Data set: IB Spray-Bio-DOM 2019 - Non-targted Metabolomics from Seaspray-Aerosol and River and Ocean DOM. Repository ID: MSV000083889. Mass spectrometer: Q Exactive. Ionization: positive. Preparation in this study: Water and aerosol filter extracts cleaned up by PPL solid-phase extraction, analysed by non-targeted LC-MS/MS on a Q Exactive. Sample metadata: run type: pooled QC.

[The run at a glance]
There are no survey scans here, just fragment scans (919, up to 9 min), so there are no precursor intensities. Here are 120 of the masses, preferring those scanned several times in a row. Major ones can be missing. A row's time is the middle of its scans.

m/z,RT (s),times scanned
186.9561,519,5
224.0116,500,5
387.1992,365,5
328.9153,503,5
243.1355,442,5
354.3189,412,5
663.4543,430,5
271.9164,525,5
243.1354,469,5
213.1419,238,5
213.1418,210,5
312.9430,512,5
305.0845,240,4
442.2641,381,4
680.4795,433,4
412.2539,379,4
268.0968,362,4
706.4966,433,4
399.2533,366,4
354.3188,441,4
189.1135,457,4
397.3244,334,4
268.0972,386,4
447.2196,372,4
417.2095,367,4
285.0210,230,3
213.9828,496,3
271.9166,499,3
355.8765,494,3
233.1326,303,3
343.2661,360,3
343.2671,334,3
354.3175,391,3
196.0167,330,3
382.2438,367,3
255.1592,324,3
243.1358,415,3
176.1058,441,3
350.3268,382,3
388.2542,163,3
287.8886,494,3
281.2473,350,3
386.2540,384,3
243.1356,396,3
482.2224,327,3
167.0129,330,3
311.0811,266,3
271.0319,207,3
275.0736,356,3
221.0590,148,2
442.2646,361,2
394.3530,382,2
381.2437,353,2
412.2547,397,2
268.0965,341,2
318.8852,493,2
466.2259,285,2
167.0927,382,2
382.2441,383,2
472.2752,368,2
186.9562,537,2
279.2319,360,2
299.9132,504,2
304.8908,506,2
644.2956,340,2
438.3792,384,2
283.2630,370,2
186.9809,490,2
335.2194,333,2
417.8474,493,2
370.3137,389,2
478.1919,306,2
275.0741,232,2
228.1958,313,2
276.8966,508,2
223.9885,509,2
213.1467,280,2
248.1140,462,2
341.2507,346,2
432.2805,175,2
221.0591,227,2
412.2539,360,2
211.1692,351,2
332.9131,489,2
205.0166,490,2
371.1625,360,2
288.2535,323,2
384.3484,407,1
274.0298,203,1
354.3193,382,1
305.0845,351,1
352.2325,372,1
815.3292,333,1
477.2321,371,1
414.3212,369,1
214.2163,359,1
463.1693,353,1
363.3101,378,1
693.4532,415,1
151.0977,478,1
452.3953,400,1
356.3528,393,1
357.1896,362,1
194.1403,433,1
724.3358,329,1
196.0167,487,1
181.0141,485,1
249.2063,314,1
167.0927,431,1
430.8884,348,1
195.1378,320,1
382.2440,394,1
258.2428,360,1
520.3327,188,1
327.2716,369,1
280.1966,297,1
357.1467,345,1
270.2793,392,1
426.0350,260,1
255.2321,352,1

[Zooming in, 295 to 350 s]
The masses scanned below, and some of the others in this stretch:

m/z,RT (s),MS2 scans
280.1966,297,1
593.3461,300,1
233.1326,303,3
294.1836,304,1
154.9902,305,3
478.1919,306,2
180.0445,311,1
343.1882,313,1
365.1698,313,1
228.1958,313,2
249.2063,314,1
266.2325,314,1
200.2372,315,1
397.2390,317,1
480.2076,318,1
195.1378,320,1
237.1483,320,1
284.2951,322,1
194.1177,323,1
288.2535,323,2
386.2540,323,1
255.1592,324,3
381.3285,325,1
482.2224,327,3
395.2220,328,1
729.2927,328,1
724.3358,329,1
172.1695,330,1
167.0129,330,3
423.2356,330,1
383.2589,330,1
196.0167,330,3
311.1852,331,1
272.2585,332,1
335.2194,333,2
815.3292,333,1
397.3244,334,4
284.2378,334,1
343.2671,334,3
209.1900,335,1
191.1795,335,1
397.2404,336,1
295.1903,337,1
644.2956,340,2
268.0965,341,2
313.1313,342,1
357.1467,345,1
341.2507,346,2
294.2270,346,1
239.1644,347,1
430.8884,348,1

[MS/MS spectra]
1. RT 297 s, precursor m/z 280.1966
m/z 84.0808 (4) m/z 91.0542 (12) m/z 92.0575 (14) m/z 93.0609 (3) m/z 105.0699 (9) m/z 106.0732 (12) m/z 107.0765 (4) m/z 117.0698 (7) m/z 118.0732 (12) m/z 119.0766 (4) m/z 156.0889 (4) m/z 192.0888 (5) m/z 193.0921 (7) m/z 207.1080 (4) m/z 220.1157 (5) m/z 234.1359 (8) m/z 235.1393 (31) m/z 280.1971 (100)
Mass differences fit C2H7N to 235.1393. Formula: undetermined. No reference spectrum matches.

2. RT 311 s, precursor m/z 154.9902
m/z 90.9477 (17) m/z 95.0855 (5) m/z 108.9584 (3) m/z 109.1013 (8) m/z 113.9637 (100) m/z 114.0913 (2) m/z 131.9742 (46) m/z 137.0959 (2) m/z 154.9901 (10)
Reads as iron adduct ion (FeC4H7N2O+). Estimated probability 0.92.

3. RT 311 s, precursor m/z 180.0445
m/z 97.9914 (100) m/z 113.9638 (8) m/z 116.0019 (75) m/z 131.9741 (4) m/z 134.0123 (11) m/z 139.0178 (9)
Reads as calcium adduct ion (CaC6H10N3O+). Estimated probability 0.79.

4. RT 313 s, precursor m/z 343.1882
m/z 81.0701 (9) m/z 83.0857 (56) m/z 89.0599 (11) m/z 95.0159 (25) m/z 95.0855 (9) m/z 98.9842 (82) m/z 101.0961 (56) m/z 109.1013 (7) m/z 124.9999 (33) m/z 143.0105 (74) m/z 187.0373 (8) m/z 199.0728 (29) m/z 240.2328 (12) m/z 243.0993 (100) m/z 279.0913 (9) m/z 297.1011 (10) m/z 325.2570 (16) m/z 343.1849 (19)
[M+H]+ of C14H31O7P; best candidate, uncertain: bis(2-butoxyethyl) 2-hydroxyethyl phosphate, CCCCOCCOP(=O)(OCCO)OCCOCCCC. Estimated probability 0.62.
Peaks:
81.0701 C6H9+
83.0857 C6H11+
89.0599 C4H9O2+
95.0855 C7H11+
98.9842 H4O4P+
101.0961 C6H13O+
109.1013 C8H13+
124.9999 C2H6O4P+
143.0105 C2H8O5P+
187.0373 C4H12O6P+ (loss of C10H20O)
199.0728 C6H16O5P+ (loss of C8H16O2)
243.0993 C8H20O6P+ (loss of C6H12O)
343.1849 precursor
Candidates for C14H31O7P [M+H]+, with the chance of each:
bis(2-butoxyethyl) 2-hydroxyethyl phosphate, CCCCOCCOP(=O)(OCCO)OCCOCCCC: 62%
CCCCOCCOCCOP(=O)(O)OCCOCCCC (in silico): 5%
something else: 33%

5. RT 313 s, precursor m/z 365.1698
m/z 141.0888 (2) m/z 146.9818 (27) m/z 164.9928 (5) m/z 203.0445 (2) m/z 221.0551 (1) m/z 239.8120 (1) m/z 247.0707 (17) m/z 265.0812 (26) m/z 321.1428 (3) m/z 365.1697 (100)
Comes out with scan 4, and the two masses fit one molecule, C14H31O7P, as [M+H]+ there and [M+Na]+ here. [M+Na]+ of C14H31O7P, probably bis(2-butoxyethyl) 2-hydroxyethyl phosphate, CCCCOCCOP(=O)(OCCO)OCCOCCCC. Estimated probability 0.74.
Peaks:
141.0888 C6H14NaO2+
146.9818 C2H5NaO4P+
164.9928 C2H7NaO5P+
203.0445 C6H13NaO4P+ (loss of C8H18O3)
221.0551 C6H15NaO5P+ (loss of C8H16O2)
247.0707 C8H17NaO5P+ (loss of C6H14O2)
265.0812 C8H19NaO6P+ (loss of C6H12O)
321.1428 C12H27NaO6P+ (loss of C2H4O)
365.1697 precursor
Candidates for C14H31O7P [M+Na]+, with the chance of each:
bis(2-butoxyethyl) 2-hydroxyethyl phosphate, CCCCOCCOP(=O)(OCCO)OCCOCCCC: 74%
something else: 26%

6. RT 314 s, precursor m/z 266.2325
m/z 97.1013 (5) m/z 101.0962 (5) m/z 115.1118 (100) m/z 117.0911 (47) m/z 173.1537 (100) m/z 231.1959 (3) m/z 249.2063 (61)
[M+NH4]+ of C13H28O4, probably Tri(propylene glycol) butyl ether, CCCCOCC(C)OCC(C)OCC(C)O. Estimated probability 0.71.
Peaks:
97.1013 C7H13+
101.0962 C6H13O+
115.1118 C7H15O+ from *C(C)COCCCC
117.0911 C6H13O2+ from *CC(C)OCC(C)O
173.1537 C10H21O2+ from *C(C)COC(C)COCCCC
249.2063 C13H29O4+ (loss of NH3)
Candidates for C13H28O4 [M+NH4]+, with the chance of each:
Tri(propylene glycol) butyl ether, CCCCOCC(C)OCC(C)OCC(C)O: 71%
3-[3-(3-butoxypropoxy)propoxy]propan-1-ol, CCCCOCCCOCCCOCCCO: 8%
something else: 21%

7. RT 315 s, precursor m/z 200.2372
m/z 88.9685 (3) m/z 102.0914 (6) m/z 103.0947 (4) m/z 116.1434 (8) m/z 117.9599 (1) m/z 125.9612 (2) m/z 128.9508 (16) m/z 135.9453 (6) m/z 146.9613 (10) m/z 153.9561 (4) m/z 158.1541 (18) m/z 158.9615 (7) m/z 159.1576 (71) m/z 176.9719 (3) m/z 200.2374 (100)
Ion formula probably C13H30N+. This spectrum alone may not be enough to confirm it. Much of the strong signal is not assigned to this ion.

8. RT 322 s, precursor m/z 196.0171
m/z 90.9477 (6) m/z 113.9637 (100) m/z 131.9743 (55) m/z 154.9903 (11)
Likely inorganic or metal-containing ion. Estimated probability 0.80.

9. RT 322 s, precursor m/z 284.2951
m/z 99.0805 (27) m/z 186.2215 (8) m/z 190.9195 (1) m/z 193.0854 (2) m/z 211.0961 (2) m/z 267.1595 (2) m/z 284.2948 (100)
Ion C18H38NO+, likely [M+H]+ of C18H37NO; structure open. Estimated probability 0.82.
Peaks:
99.0805 C6H11O+ (loss of C12H27N)
186.2215 C12H28N+ (loss of C6H10O)
284.2948 precursor
Candidates for C18H37NO [M+H]+, with the chance of each:
CCCCCCCCCCCCNCCCCC(C)=O (in silico): 15%
something else: 85%

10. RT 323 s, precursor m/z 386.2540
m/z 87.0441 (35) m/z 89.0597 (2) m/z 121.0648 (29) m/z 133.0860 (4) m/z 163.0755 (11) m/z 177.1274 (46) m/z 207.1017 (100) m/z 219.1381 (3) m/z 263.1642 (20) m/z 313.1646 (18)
[M+NH4]+ of C20H32O6, probably Cc1cc(CCC(=O)OCCOCCOCCO)cc(C(C)(C)C)c1O. Estimated probability 0.80.
Peaks:
87.0441 C4H7O2+
121.0648 C8H9O+
133.0860 C6H13O3+ from *CCOCCOCCO
163.0755 C10H11O2+
177.1274 C12H17O+ from *Cc1cc(C)c(O)c(C(C)(C)C)c1
207.1017 C12H15O3+
313.1646 C16H25O6+ from *c1cc(CCC(=O)OCCOCCOCCO)cc(C)c1O
Candidates for C20H32O6 [M+NH4]+, with the chance of each:
Cc1cc(CCC(=O)OCCOCCOCCO)cc(C(C)(C)C)c1O: 80%
something else: 20%

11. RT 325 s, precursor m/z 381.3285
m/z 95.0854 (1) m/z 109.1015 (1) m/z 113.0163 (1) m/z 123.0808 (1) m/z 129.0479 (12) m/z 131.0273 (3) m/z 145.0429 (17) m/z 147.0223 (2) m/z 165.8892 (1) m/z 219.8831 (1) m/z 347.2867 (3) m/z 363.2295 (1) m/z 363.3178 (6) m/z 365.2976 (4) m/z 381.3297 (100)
Mass differences fit H2O to 363.3178. Low-mass fragments fit 123.0808 C8H11O+, 109.1015 C8H13+, 95.0854 C7H11+. Formula: undetermined. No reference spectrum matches.

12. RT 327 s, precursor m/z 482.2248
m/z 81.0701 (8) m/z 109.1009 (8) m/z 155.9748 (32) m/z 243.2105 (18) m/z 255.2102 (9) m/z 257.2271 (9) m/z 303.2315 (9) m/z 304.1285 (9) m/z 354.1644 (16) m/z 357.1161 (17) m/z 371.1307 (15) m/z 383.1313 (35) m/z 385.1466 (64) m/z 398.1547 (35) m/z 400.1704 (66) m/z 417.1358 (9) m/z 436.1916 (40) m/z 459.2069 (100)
Low-mass fragments fit 109.1009 C8H13+, 81.0701 C6H9+. Formula: undetermined. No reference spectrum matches.

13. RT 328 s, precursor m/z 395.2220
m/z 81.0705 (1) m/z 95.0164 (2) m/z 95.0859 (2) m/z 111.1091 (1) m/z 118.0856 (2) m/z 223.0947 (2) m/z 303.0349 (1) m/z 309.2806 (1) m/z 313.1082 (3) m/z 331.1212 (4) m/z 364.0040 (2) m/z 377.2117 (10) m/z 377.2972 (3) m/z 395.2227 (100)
Ion formula probably C25H31O4+.

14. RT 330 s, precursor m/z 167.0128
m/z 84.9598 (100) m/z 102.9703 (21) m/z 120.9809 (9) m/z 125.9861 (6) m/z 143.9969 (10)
Likely inorganic or metal-containing ion. Estimated probability 0.80.

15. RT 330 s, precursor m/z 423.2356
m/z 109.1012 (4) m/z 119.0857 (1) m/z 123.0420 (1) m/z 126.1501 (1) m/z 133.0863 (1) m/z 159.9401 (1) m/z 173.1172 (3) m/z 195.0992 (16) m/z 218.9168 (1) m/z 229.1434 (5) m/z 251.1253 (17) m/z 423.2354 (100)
Ion formula probably C21H36NaO7+.
Peaks:
109.1012 C8H13+
119.0857 C9H11+
123.0420 C5H8NaO2+
133.0863 C6H13O3+
173.1172 C9H17O3+
195.0992 C9H16NaO3+
229.1434 C12H21O4+ (loss of C9H15NaO3)
251.1253 C12H20NaO4+ (loss of C9H16O3)
423.2354 precursor

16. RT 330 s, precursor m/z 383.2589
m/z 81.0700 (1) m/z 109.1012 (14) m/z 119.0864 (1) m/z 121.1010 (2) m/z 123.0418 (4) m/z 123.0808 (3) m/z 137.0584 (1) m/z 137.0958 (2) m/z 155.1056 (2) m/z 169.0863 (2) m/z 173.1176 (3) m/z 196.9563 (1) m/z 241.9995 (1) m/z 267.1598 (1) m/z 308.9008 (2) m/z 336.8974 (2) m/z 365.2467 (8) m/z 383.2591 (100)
Ion formula probably C25H35O3+. Estimated probability 0.76.
Peaks:
81.0700 C6H9+
109.1012 C8H13+
119.0864 C9H11+
121.1010 C9H13+
123.0808 C8H11O+
137.0958 C9H13O+
169.0863 C9H13O3+
173.1176 C9H17O3+
365.2467 C25H33O2+ (loss of H2O)
383.2591 precursor
Candidates, with the chance of each:
Anhydroophiobolin A, CC(C)=CC1CC(C)C2(CCC3(C)CC4C(C)=CC(=O)C4C(C=O)=CCC32)O1 as [M+H]+: 13%
Ophiobolin A, CC(C)=CC1CC(C)C2(CCC3(C)CC4C(C(=O)CC4(C)O)C(C=O)=CCC32)O1 as [M+H-H2O]+: 6%
something else: 81%

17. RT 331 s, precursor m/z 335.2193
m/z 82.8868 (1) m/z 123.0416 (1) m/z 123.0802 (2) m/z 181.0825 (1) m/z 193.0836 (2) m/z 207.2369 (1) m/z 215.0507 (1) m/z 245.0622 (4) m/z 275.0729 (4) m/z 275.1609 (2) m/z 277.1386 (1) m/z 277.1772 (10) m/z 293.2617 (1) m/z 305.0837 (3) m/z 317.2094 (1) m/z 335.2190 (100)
Ion formula probably C18H32NaO4+. Estimated probability 0.66.
Peaks:
123.0416 C5H8NaO2+
123.0802 C8H11O+
193.0836 C9H14NaO3+ (loss of C9H18O)
275.1609 C15H24NaO3+ (loss of C3H8O)
277.1772 C15H26NaO3+ (loss of C3H6O)
317.2094 C18H30NaO3+ (loss of H2O)
335.2190 precursor

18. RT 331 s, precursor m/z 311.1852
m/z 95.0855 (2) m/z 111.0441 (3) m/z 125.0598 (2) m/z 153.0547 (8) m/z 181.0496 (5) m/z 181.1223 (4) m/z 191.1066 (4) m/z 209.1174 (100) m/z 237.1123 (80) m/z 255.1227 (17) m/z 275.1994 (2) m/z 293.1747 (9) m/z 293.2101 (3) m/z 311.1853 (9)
Ion C17H27O5+, likely [M+H]+ of C17H26O5; structure open. Estimated probability 0.83.
Peaks:
153.0547 C8H9O3+ (loss of C9H18O2)
181.0496 C9H9O4+ (loss of C8H18O)
191.1066 C12H15O2+ (loss of C5H12O3)
209.1174 C12H17O3+ (loss of C5H10O2)
237.1123 C13H17O4+ (loss of C4H10O)
255.1227 C13H19O5+ (loss of C4H8)
293.1747 C17H25O4+ (loss of H2O)
311.1853 precursor

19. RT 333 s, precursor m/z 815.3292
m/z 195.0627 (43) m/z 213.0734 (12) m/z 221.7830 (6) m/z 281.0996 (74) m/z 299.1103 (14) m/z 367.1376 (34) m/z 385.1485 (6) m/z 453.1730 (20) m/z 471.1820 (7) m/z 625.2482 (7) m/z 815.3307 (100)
[M+Na]+ of C36H56O19, probably CC(O)CC(=O)OC(C)CC(=O)OC(C)CC(=O)OC(C)CC(=O)OC(C)CC(=O)OC(C)CC(=O)OC(C)CC(=O)OC(C)CC(=O)OC(C)CC(=O)O. Estimated probability 0.78.
Peaks:
195.0627 C8H12NaO4+
213.0734 C8H14NaO5+
281.0996 C12H18NaO6+
299.1103 C12H20NaO7+
385.1485 C18H25O9+
453.1730 C20H30NaO10+
471.1820 C20H32NaO11+
815.3307 precursor
Candidates for C36H56O19 [M+Na]+, with the chance of each:
CC(O)CC(=O)OC(C)CC(=O)OC(C)CC(=O)OC(C)CC(=O)OC(C)CC(=O)OC(C)CC(=O)OC(C)CC(=O)OC(C)CC(=O)OC(C)CC(=O)O: 78%
something else: 22%

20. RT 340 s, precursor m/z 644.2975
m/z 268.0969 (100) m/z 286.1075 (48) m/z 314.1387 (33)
[2M+NH4]+ of C18H19NO4; best candidate, uncertain: Coumarin 314, CCOC(=O)c1cc2cc3c4c(c2oc1=O)CCCN4CCC3. Another ion of the same compound would help confirm this. Estimated probability 0.56.
Peaks:
268.0969 C16H14NO3+
286.1075 C16H16NO4+
314.1387 C18H20NO4+

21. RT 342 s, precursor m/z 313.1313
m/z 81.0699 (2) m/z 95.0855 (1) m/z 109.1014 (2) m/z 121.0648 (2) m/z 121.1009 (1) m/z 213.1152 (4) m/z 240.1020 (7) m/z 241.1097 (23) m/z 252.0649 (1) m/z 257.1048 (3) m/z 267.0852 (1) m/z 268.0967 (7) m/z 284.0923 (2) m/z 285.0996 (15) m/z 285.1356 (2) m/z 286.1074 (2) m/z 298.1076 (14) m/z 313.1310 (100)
Mass differences fit C2H4 to 285.0996. Low-mass fragments fit 121.1009 C9H13+, 121.0648 C8H9O+, 109.1014 C8H13+, 95.0855 C7H11+, 81.0699 C6H9+. Formula: undetermined. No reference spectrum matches.

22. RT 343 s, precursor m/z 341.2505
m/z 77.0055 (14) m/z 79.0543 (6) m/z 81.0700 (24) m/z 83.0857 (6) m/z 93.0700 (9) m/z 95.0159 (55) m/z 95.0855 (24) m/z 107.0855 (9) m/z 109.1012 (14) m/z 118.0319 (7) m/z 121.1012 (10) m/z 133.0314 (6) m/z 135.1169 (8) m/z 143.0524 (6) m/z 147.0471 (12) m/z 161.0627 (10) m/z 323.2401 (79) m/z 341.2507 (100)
Mass differences fit H2O to 323.2401. Low-mass fragments fit 135.1169 C10H15+, 121.1012 C9H13+, 109.1012 C8H13+, 107.0855 C8H11+, 95.0855 C7H11+, 93.0700 C7H9+, 83.0857 C6H11+, 81.0700 C6H9+, 79.0543 C6H7+. Candidate ion formulas, none certain: C20H37O2S+ 0.34. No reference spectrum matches.

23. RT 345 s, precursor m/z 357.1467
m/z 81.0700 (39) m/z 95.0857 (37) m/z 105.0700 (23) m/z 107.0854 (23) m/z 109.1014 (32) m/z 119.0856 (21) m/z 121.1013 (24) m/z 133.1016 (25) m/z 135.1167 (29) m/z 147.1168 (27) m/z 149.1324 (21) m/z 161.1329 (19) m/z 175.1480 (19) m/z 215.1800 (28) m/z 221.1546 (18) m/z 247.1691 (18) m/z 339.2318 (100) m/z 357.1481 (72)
Low-mass fragments fit 161.1329 C12H17+, 149.1324 C11H17+, 147.1168 C11H15+, 135.1167 C10H15+, 133.1016 C10H13+, 121.1013 C9H13+, 119.0856 C9H11+, 109.1014 C8H13+, 107.0854 C8H11+, 105.0700 C8H9+, 95.0857 C7H11+, 81.0700 C6H9+. Formula: undetermined. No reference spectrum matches.

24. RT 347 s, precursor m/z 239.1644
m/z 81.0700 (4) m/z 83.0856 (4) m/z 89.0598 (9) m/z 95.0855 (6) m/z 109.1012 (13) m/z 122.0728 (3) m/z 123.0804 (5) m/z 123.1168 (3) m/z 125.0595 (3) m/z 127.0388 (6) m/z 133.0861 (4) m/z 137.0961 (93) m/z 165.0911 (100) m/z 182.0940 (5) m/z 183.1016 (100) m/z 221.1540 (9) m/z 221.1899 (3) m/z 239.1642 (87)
Ion C14H23O3+, likely [M+H]+ of C14H22O3; structure open. Estimated probability 0.94.
Peaks:
81.0700 C6H9+ (loss of C8H14O3)
95.0855 C7H11+ (loss of C7H12O3)
109.1012 C8H13+ (loss of C6H10O3)
123.0804 C8H11O+ (loss of C6H12O2)
127.0388 C6H7O3+ (loss of C8H16)
137.0961 C9H13O+ (loss of C5H10O2)
165.0911 C10H13O2+ (loss of C4H10O)
183.1016 C10H15O3+ (loss of C4H8)
221.1540 C14H21O2+ (loss of H2O)
239.1642 precursor

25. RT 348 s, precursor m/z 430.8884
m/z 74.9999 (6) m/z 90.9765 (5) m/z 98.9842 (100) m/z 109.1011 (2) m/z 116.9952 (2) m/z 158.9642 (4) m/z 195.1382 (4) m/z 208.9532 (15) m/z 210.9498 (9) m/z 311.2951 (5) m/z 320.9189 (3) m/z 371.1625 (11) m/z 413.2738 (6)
Likely inorganic or metal-containing ion. Estimated probability 0.80.

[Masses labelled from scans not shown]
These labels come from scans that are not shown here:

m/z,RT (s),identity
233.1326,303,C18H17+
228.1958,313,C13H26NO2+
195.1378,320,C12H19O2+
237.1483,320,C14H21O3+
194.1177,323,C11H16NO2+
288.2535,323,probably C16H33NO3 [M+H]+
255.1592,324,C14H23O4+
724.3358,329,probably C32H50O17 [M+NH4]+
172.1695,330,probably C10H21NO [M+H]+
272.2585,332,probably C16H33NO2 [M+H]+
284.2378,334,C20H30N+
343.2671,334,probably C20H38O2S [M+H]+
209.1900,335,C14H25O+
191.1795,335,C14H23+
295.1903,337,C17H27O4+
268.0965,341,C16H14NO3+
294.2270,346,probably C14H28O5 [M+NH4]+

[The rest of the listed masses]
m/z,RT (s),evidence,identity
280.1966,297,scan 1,unlabelled
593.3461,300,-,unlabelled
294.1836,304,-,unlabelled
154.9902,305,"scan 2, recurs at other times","probably an iron adduct ion (perhaps background, or a peak's tail)"
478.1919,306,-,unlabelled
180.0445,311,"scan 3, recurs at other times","probably a calcium adduct ion (perhaps background, or a peak's tail)"
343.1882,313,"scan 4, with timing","probably [M+H]+ of the molecule that gives 365.1698 (likely bis(2-butoxyethyl) 2-hydroxyethyl phosphate), usually a lab contaminant"
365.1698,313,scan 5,"likely bis(2-butoxyethyl) 2-hydroxyethyl phosphate, C14H31O7P [M+Na]+, usually a lab contaminant"
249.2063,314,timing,"probably [M+H]+ of the molecule that gives 266.2325 (likely Tri(propylene glycol) butyl ether), usually a lab contaminant"
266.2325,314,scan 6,"likely Tri(propylene glycol) butyl ether, C13H28O4 [M+NH4]+, usually a lab contaminant"
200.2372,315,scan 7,tentatively C13H30N+ (the spectrum may be mixed)
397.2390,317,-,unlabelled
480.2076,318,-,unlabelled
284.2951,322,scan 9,probably C18H37NO [M+H]+
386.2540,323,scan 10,"likely Cc1cc(CCC(=O)OCCOCCOCCO)cc(C(C)(C)C)c1O, C20H32O6 [M+NH4]+, usually a lab contaminant"
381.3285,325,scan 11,unlabelled
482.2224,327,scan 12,unlabelled
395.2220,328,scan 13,tentatively C25H31O4+
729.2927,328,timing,probably [M+Na]+ of the molecule that gives 724.3358 (C32H50O17)
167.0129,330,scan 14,probably an inorganic or metal-containing ion
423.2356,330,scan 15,tentatively C21H36NaO7+
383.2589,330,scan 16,tentatively C25H35O3+
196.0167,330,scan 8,probably an inorganic or metal-containing ion
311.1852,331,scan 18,probably C17H26O5 [M+H]+
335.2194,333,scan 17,tentatively C18H32NaO4+
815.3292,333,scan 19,"likely CC(O)CC(=O)OC(C)CC(=O)OC(C)CC(=O)OC(C)CC(=O)OC(C)CC(=O)OC(C)CC(=O)OC(C)CC(=O)OC(C)CC(=O)OC(C)CC(=O)O, C36H56O19 [M+Na]+, usually a lab contaminant"
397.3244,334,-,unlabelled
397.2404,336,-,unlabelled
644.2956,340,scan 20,"tentatively Coumarin 314, C18H19NO4 [2M+NH4]+, usually a lab contaminant"
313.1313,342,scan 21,unlabelled
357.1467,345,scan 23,unlabelled
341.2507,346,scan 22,unlabelled
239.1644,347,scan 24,probably C14H22O3 [M+H]+
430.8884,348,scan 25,probably an inorganic or metal-containing ion

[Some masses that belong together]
- At 313 s, 2 masses probably come from one molecule, likely bis(2-butoxyethyl) 2-hydroxyethyl phosphate (C14H31O7P), usually a lab contaminant: 365.1698 [M+Na]+ and 343.1882 [M+H]+.
- At 314 s, 2 masses probably come from one molecule, likely Tri(propylene glycol) butyl ether (C13H28O4), usually a lab contaminant: 266.2325 [M+NH4]+ and 249.2063 [M+H]+.
- At 329 s, 2 masses probably come from one molecule, C32H50O17: 724.3358 [M+NH4]+ and 729.2927 [M+Na]+.